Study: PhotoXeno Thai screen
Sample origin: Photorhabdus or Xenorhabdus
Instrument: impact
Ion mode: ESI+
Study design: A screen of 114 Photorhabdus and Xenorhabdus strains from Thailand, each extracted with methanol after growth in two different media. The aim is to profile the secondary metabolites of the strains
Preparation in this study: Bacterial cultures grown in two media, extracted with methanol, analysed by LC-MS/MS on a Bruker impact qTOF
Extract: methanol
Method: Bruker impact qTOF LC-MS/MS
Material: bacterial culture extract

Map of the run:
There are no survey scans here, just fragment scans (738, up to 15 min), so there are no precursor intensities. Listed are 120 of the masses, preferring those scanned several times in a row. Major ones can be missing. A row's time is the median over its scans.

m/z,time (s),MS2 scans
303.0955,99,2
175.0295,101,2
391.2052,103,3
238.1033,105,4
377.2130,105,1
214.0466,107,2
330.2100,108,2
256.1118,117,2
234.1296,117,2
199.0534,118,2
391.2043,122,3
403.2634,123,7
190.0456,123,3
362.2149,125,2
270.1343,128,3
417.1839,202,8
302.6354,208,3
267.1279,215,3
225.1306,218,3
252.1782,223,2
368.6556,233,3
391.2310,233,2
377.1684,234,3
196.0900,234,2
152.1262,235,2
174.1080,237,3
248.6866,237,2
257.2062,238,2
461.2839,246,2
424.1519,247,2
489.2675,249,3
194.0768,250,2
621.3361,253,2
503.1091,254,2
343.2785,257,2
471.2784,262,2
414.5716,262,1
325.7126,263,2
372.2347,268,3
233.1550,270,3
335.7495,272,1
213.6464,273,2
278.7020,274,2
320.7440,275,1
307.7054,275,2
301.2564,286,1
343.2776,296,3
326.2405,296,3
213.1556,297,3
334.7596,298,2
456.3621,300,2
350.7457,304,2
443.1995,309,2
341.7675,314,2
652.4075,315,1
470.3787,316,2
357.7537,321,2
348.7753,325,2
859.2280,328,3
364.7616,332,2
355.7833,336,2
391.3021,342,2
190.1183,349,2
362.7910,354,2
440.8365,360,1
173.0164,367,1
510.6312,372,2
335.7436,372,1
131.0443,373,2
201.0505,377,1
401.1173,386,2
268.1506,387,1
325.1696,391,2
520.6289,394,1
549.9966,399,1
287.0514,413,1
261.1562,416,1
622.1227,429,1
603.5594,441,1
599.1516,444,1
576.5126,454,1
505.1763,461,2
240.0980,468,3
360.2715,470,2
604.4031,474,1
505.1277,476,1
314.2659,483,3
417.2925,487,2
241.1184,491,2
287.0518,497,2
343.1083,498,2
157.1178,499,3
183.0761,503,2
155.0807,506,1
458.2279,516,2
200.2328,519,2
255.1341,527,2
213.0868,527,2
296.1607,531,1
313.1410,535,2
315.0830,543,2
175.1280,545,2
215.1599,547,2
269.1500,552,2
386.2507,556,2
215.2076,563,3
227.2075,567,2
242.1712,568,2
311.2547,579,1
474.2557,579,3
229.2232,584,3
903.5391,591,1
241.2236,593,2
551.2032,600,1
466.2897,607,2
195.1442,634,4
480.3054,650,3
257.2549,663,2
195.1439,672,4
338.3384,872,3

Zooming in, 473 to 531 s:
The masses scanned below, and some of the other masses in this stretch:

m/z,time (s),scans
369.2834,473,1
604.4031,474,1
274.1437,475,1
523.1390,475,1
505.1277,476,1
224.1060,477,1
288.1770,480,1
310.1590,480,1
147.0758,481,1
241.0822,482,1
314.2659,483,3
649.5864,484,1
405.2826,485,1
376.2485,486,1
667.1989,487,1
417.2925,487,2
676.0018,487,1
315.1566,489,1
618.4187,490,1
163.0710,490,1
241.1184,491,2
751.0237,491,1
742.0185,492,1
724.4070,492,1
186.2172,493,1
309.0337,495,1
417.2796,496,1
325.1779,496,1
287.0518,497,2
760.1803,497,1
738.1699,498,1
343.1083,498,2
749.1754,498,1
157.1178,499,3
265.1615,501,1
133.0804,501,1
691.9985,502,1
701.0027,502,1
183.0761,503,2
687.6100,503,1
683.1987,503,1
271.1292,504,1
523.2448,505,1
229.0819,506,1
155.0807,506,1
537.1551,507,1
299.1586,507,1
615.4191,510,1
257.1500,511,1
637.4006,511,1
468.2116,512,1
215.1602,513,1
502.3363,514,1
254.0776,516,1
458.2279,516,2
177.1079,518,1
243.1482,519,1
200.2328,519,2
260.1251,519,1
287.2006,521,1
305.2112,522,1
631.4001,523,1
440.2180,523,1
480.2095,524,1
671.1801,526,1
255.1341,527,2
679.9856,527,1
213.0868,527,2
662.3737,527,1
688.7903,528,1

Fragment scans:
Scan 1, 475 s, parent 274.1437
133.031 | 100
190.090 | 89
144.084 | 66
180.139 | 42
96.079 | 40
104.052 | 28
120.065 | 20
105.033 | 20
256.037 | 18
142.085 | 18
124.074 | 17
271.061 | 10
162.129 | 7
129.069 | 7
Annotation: Tentative composition C16H20NO3+. A better scan would help confirm this. Much of the strong signal is not assigned to this ion.

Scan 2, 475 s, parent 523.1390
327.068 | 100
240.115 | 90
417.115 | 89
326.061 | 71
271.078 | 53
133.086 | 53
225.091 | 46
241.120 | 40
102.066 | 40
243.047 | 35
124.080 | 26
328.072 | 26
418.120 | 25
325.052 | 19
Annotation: Tentative composition C28H27O8S+.
Fragment ions: m/z 325.052 C18H13O4S+; m/z 327.068 C18H15O4S+; m/z 417.115 C25H21O4S+

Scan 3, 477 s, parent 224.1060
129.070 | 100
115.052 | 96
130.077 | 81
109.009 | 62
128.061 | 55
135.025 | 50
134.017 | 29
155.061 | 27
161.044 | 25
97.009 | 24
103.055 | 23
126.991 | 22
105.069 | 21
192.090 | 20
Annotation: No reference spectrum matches. Ranked ion formulas (unconfirmed): C15H14NO+, score 0.84. The first would be C15H13NO as [M+H]+. If C15H14NO+: assigned ions: 129.070 C10H9+, 115.052 C9H7+, 105.069 C8H9+, 103.055 C8H7+.

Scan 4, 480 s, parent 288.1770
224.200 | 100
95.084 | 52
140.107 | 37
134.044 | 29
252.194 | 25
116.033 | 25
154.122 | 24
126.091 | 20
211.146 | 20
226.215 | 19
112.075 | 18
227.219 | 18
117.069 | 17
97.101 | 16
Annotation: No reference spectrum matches. Ranked ion formulas (unconfirmed): C14H26NO5+, score 0.10. Small ions: 97.101 C7H13+.

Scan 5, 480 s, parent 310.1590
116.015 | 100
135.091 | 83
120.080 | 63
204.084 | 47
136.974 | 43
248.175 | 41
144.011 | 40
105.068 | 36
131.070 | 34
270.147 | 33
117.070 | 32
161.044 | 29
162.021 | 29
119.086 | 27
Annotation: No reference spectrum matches. Formula: undetermined.

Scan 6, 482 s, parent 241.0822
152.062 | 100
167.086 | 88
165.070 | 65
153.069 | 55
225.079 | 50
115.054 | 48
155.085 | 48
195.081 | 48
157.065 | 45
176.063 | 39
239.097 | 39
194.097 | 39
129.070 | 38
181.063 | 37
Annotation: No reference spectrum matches. Formula: undetermined. Precursor loses C2H4O2 to 181.063.

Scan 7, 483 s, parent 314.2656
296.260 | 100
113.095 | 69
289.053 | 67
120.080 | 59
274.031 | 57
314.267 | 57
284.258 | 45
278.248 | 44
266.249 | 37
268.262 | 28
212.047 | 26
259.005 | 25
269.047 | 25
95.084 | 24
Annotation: Tentative composition C18H36NO3+.
Fragment ions: m/z 95.084 C7H11+; m/z 113.095 C7H13O+; m/z 120.080 C8H10N+; m/z 266.249 C17H32NO+ loss of CH4O2; m/z 268.262 C17H34NO+ loss of CH2O2; m/z 278.248 C18H32NO+ loss of 2 H2O; m/z 284.258 C17H34NO2+ loss of CH2O; m/z 296.260 C18H34NO2+ loss of H2O; m/z 314.267 C18H36NO3+ precursor

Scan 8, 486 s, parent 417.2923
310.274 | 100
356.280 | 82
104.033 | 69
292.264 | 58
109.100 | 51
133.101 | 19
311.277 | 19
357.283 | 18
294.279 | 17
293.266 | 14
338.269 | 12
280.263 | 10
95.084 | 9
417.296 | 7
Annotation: Ion C21H41N2O6+, likely [M+H]+ of C21H40N2O6; structure open.
Fragment ions: m/z 95.084 C7H11+; m/z 104.033 C3H6NO3+; m/z 109.100 C8H13+; m/z 133.101 C10H13+; m/z 280.263 C18H34NO+; m/z 292.264 C19H34NO+; m/z 294.279 C19H36NO+; m/z 310.274 C19H36NO2+; m/z 338.269 C20H36NO3+ loss of CH5NO3; m/z 356.280 C20H38NO4+ loss of CH3NO2; m/z 417.296 C21H41N2O6+ precursor

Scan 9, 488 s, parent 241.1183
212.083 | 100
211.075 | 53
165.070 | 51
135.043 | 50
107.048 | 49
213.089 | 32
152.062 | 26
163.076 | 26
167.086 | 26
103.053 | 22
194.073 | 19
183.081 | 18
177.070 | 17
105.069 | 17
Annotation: Tentative composition C16H17O2+. May be an in-source fragment.
Fragment ions: m/z 103.053 C8H7+; m/z 105.069 C8H9+; m/z 107.048 C7H7O+; m/z 135.043 C8H7O2+; m/z 163.076 C10H11O2+ loss of C6H6; m/z 165.070 C13H9+ loss of C3H8O2; m/z 167.086 C13H11+ loss of C3H6O2; m/z 177.070 C14H9+; m/z 183.081 C13H11O+ loss of C3H6O; m/z 211.075 C14H11O2+ loss of C2H6

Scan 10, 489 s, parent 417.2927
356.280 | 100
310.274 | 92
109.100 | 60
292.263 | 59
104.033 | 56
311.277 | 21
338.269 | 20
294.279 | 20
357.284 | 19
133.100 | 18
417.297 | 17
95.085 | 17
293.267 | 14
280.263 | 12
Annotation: Ion C21H41N2O6+, likely [M+H]+ of C21H40N2O6; structure open.
Fragment ions: m/z 95.085 C7H11+; m/z 104.033 C3H6NO3+; m/z 109.100 C8H13+; m/z 133.100 C10H13+; m/z 280.263 C18H34NO+; m/z 292.263 C19H34NO+; m/z 294.279 C19H36NO+; m/z 310.274 C19H36NO2+; m/z 338.269 C20H36NO3+ loss of CH5NO3; m/z 356.280 C20H38NO4+ loss of CH3NO2; m/z 417.297 C21H41N2O6+ precursor

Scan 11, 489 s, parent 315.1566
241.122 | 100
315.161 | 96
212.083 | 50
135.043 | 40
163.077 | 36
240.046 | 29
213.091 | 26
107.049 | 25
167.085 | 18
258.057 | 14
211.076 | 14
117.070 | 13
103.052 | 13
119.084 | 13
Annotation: Tentative composition C19H23O4+.
Candidates for C19H22O4 [M+H]+, with the chance of each: CCOc1cc(C(c2ccccc2)C(C)C(=O)O)ccc1OC (19%); methyl 3-(3-ethoxy-4-methoxyphenyl)-3-phenylpropanoate, CCOc1cc(C(CC(=O)OC)c2ccccc2)ccc1OC (7%); 3-(3,4-diethoxyphenyl)-2-phenylpropanoic acid, CCOc1ccc(CC(C(=O)O)c2ccccc2)cc1OCC (4%); not listed (70%)
Fragment ions: m/z 103.052 C8H7+; m/z 107.049 C7H7O+; m/z 117.070 C9H9+; m/z 119.084 C9H11+; m/z 135.043 C8H7O2+; m/z 167.085 C13H11+; m/z 211.076 C14H11O2+; m/z 213.091 C14H13O2+; m/z 241.122 C16H17O2+ loss of C3H6O2; m/z 315.161 C19H23O4+ precursor

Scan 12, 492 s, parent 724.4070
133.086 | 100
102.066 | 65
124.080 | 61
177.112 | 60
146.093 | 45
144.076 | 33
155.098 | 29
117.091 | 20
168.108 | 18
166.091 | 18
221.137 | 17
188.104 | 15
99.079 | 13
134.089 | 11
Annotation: Tentative composition C34H62NO15+.
Fragment ions: m/z 99.079 C6H11O+; m/z 117.091 C6H13O2+; m/z 133.086 C6H13O3+; m/z 177.112 C8H17O4+; m/z 188.104 C12H14NO+; m/z 221.137 C10H21O5+

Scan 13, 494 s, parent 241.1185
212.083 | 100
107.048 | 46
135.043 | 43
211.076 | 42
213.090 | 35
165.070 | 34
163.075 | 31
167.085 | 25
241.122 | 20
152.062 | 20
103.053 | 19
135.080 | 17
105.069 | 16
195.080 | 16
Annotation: Tentative composition C16H17O2+. May be an in-source fragment.
Fragment ions: m/z 103.053 C8H7+; m/z 105.069 C8H9+; m/z 107.048 C7H7O+; m/z 135.043 C8H7O2+; m/z 135.080 C9H11O+; m/z 163.075 C10H11O2+ loss of C6H6; m/z 165.070 C13H9+ loss of C3H8O2; m/z 167.085 C13H11+ loss of C3H6O2; m/z 195.080 C14H11O+ loss of C2H6O; m/z 211.076 C14H11O2+ loss of C2H6; m/z 213.090 C14H13O2+ loss of C2H4; m/z 241.122 C16H17O2+ precursor

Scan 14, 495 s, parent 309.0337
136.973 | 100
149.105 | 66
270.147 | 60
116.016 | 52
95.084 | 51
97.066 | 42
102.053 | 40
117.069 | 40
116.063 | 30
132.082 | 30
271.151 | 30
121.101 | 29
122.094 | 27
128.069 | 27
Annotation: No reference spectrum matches. Formula: undetermined. Small ions: 102.053 C4H8NO2+, 97.066 C6H9O+.

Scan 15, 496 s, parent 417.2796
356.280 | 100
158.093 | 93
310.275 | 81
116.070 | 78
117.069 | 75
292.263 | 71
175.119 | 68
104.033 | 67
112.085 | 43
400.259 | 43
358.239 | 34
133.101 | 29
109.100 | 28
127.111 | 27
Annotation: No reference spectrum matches. Formula: undetermined. Small ions: 116.070 C5H10NO2+, 104.033 C3H6NO3+.

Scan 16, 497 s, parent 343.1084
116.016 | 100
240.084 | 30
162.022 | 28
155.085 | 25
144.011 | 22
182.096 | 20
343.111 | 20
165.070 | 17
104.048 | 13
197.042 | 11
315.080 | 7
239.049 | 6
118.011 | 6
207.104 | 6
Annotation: Tentative composition C18H19N2O3S+.
Fragment ions: m/z 104.048 C7H6N+; m/z 116.016 C4H6NOS+; m/z 144.011 C5H6NO2S+; m/z 155.085 C12H11+; m/z 162.022 C5H8NO3S+; m/z 165.070 C13H9+; m/z 182.096 C13H12N+; m/z 197.042 C13H9S+; m/z 240.084 C15H14NS+; m/z 315.080 C16H15N2O3S+ loss of C2H4; m/z 343.111 C18H19N2O3S+ precursor

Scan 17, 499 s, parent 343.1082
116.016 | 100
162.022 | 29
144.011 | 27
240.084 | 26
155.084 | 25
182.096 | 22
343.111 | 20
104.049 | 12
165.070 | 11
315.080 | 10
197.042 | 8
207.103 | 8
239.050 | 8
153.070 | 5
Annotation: Tentative composition C18H19N2O3S+.
Fragment ions: m/z 104.049 C7H6N+; m/z 116.016 C4H6NOS+; m/z 144.011 C5H6NO2S+; m/z 155.084 C12H11+; m/z 162.022 C5H8NO3S+; m/z 182.096 C13H12N+; m/z 197.042 C13H9S+; m/z 240.084 C15H14NS+; m/z 315.080 C16H15N2O3S+ loss of C2H4; m/z 343.111 C18H19N2O3S+ precursor

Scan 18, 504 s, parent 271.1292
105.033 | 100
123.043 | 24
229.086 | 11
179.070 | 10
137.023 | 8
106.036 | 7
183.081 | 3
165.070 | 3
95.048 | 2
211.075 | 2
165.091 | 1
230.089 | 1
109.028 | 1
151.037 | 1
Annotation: Tentative composition C15H20NaO3+.
Fragment ions: m/z 105.033 C7H5O+; m/z 123.043 C7H7O2+; m/z 137.023 C7H5O3+; m/z 179.070 C10H11O3+ loss of C5H9Na

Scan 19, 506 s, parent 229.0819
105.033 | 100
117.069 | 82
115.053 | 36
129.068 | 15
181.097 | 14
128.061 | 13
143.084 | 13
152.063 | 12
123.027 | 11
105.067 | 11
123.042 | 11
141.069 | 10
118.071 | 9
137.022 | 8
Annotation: Ion C14H13O3+, likely [M+H]+ of C14H12O3; structure open. A better scan would help confirm this.
Fragment ions: m/z 105.033 C7H5O+; m/z 115.053 C9H7+; m/z 117.069 C9H9+; m/z 123.042 C7H7O2+; m/z 129.068 C10H9+; m/z 137.022 C7H5O3+ loss of C7H8; m/z 141.069 C11H9+ loss of C3H4O3; m/z 143.084 C11H11+ loss of C3H2O3

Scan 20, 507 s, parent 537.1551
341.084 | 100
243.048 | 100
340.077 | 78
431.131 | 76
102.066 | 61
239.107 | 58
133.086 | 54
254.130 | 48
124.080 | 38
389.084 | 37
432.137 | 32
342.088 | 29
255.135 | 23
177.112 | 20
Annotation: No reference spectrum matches. Ranked ion formulas (unconfirmed): C25H29O13+, score 0.73; C23H30NaO13+, score 0.18; C29H29O8S+, score 0.08. The first would be C25H28O13 as [M+H]+. If C25H29O13+: fragments: 431.131 C22H23O9+, 389.084 C19H17O9+, 341.084 C15H17O9+, 243.048 C10H11O7+, 239.107 C16H15O2+, 177.112 C8H17O4+, 133.086 C6H13O3+.

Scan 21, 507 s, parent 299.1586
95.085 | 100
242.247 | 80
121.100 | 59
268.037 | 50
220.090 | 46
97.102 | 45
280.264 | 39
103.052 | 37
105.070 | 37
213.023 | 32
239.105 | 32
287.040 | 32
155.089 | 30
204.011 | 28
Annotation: Tentative composition C19H23O3+. A better scan would help confirm this. Much of the strong signal is not assigned to this ion.

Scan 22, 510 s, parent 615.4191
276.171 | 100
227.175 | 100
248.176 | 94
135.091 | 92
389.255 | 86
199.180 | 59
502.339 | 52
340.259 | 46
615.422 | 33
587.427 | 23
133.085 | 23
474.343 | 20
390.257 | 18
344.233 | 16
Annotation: Likely GameXPeptide F, CC(C)CC1NC(=O)C(Cc2ccc(N)cc2)NC(=O)C(CC(C)C)NC(=O)C(CC(C)C)NC(=O)C(CC(C)C)NC1=O or a close isomer (C33H54N6O5, [M+H]+). Class: Carboxylic acids and derivatives.
Fragment ions: m/z 135.091 C8H11N2+; m/z 199.180 C11H23N2O+; m/z 227.175 C12H23N2O2+; m/z 248.176 C14H22N3O+; m/z 344.233 C20H30N3O2+; m/z 389.255 C21H33N4O3+; m/z 587.427 C32H55N6O4+ loss of CO; m/z 615.422 C33H55N6O5+ precursor

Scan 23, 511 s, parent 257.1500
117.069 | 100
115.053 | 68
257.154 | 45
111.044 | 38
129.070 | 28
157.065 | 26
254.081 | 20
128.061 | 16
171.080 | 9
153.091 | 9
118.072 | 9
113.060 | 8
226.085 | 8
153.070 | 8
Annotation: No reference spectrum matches. Ranked ion formulas (unconfirmed): C17H21O2+, score 0.23.

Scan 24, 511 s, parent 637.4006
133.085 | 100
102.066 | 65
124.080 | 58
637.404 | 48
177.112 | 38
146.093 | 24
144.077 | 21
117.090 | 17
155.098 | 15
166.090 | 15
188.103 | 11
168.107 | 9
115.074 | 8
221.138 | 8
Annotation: Elutes with scan 22, and the two masses fit one molecule, C33H54N6O5, as [M+H]+ there and [M+Na]+ here. [M+Na]+ of C33H54N6O5; a weak lead is GameXPeptide F, CC(C)CC1NC(=O)C(Cc2ccc(N)cc2)NC(=O)C(CC(C)C)NC(=O)C(CC(C)C)NC(=O)C(CC(C)C)NC1=O or something close to it. Class: Carboxylic acids and derivatives. Another ion of the same compound would help confirm this.
Fragment ions: m/z 102.066 C3H8N3O+; m/z 115.074 C6H11O2+; m/z 117.090 C6H13O2+; m/z 637.404 C33H54N6NaO5+ precursor

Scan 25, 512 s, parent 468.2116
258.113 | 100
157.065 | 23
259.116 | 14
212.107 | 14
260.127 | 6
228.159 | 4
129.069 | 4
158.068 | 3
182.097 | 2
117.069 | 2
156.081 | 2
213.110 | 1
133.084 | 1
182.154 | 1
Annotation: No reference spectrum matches. Ranked ion formulas (unconfirmed): C25H30N3O6+, score 0.13.

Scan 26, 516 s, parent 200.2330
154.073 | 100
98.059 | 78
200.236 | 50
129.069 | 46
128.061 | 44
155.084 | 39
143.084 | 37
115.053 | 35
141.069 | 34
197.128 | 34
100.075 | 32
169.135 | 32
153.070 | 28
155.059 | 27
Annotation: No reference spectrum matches. Formula: undetermined.

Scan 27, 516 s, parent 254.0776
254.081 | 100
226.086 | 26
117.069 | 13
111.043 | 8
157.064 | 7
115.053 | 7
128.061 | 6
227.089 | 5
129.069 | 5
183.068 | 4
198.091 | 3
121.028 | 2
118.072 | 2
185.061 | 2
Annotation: Likely calcium adduct ion: CaC9H19O4Na+.

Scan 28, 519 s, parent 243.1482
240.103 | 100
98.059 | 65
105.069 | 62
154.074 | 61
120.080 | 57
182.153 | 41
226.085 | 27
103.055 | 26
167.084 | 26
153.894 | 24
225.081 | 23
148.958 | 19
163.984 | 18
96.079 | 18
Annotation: Tentative composition C15H19N2O+. A better scan would help confirm this. Much of the strong signal is not assigned to this ion.

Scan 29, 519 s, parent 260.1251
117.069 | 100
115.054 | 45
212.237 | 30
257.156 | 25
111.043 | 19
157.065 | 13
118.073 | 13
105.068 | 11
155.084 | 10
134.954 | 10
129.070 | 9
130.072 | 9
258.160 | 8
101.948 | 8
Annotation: Tentative composition C15H18NO3+. A better scan would help confirm this.
Fragment ions: m/z 105.068 C8H9+; m/z 111.043 C6H7O2+; m/z 115.054 C9H7+; m/z 117.069 C9H9+; m/z 129.070 C10H9+; m/z 155.084 C12H11+; m/z 157.065 C11H9O+

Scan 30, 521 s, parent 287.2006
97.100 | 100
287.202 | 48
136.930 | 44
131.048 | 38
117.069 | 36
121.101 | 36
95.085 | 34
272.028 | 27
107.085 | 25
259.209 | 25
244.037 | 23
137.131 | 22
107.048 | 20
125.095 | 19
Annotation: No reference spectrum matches. Formula: undetermined. Small ions: 121.101 C9H13+, 97.100 C7H13+.

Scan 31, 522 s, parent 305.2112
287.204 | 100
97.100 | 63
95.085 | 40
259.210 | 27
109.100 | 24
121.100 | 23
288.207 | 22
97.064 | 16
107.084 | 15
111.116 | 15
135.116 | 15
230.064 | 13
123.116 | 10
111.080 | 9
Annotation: Tentative composition C19H29O3+. A better scan would help confirm this.
Fragment ions: m/z 95.085 C7H11+; m/z 97.064 C6H9O+; m/z 97.100 C7H13+; m/z 107.084 C8H11+; m/z 109.100 C8H13+; m/z 111.080 C7H11O+; m/z 111.116 C8H15+; m/z 121.100 C9H13+; m/z 123.116 C9H15+; m/z 135.116 C10H15+

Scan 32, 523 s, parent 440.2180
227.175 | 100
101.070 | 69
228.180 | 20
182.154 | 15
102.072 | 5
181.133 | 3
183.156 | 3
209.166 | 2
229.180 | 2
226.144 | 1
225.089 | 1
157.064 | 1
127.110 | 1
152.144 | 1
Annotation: Tentative composition C22H35NO6P+. Another ion of the same compound would help confirm this. Much of the strong signal is not assigned to this ion.

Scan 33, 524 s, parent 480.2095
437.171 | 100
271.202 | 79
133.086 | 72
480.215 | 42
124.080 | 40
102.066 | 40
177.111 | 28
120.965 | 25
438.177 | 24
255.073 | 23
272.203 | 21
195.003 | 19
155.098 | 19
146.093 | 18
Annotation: Tentative composition C22H36NNaO7P+. Another ion of the same compound would help confirm this.
Fragment ions: m/z 133.086 C6H13O3+; m/z 146.093 C8H13NNa+; m/z 177.111 C8H17O4+; m/z 255.073 C10H17NaO4P+; m/z 437.171 C20H31NaO7P+ loss of C2H5N

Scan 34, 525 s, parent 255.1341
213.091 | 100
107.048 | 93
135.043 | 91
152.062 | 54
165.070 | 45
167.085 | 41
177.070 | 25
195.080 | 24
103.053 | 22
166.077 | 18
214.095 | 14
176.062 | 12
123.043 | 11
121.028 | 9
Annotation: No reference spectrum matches. Ranked ion formulas (unconfirmed): C17H19O2+, score 0.50.

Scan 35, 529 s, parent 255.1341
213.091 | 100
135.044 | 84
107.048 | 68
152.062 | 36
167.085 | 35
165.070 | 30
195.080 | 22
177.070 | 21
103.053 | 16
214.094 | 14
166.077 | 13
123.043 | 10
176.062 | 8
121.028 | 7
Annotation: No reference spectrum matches. Ranked ion formulas (unconfirmed): C17H19O2+, score 0.51. If C17H19O2+: peaks explained: 213.091 C14H13O2+, 195.080 C14H11O+, 177.070 C14H9+, 167.085 C13H11+, 165.070 C13H9+, 135.044 C8H7O2+, 123.043 C7H7O2+, 121.028 C7H5O2+, 107.048 C7H7O+, 103.053 C8H7+.

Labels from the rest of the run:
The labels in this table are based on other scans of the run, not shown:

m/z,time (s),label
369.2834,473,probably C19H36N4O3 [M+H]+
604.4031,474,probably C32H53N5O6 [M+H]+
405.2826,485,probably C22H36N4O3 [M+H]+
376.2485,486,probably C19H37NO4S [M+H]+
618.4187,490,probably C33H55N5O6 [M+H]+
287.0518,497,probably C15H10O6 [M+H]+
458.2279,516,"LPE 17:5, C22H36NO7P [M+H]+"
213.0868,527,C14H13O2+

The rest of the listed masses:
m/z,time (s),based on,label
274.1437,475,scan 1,tentatively C16H20NO3+ (the spectrum may be mixed)
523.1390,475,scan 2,tentatively C28H27O8S+
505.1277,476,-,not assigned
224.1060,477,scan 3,not assigned
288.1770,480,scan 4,not assigned
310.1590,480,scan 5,not assigned
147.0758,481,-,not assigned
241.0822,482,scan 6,not assigned
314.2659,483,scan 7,tentatively C18H36NO3+
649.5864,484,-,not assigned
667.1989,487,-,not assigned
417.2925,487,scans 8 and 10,probably C21H40N2O6 [M+H]+
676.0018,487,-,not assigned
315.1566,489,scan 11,tentatively C19H23O4+
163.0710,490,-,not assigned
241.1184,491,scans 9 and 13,tentatively C16H17O2+
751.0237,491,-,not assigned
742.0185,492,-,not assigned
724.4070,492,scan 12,tentatively C34H62NO15+
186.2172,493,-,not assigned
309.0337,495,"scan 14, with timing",probably [M+Na]+ of the molecule that gives 287.0518 (C15H10O6)
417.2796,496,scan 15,not assigned
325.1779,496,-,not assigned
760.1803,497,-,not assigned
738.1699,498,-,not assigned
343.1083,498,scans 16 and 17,tentatively C18H19N2O3S+
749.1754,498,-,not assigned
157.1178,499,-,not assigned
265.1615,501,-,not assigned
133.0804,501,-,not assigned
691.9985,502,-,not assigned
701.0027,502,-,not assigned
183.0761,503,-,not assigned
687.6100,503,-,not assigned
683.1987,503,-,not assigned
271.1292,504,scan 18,tentatively C15H20NaO3+
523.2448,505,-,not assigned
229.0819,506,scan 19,probably C14H12O3 [M+H]+
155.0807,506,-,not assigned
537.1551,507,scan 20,not assigned
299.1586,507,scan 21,tentatively C19H23O3+ (the spectrum may be mixed)
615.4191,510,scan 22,"likely GameXPeptide F or an isomer, C33H54N6O5 [M+H]+"
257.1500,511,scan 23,not assigned
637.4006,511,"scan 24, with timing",probably [M+Na]+ of the molecule that gives 615.4191 (likely GameXPeptide F or an isomer)
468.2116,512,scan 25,not assigned
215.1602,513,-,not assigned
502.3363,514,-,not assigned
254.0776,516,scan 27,probably a calcium adduct ion
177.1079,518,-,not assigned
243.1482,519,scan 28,tentatively C15H19N2O+ (the spectrum may be mixed)
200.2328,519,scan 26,not assigned
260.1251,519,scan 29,tentatively C15H18NO3+
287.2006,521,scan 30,not assigned
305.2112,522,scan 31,tentatively C19H29O3+
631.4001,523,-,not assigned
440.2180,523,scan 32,tentatively C22H35NO6P+ (the spectrum may be mixed)
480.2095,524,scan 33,tentatively C22H36NNaO7P+
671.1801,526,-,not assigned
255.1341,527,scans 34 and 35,not assigned
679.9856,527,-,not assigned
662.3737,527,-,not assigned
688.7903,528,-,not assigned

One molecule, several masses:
- At 497 s, 2 masses probably come from one molecule, C15H10O6: 287.0518 [M+H]+ and 309.0337 [M+Na]+.
- At 510 s, 2 masses probably come from one molecule, likely GameXPeptide F or an isomer (C33H54N6O5): 615.4191 [M+H]+ and 637.4006 [M+Na]+.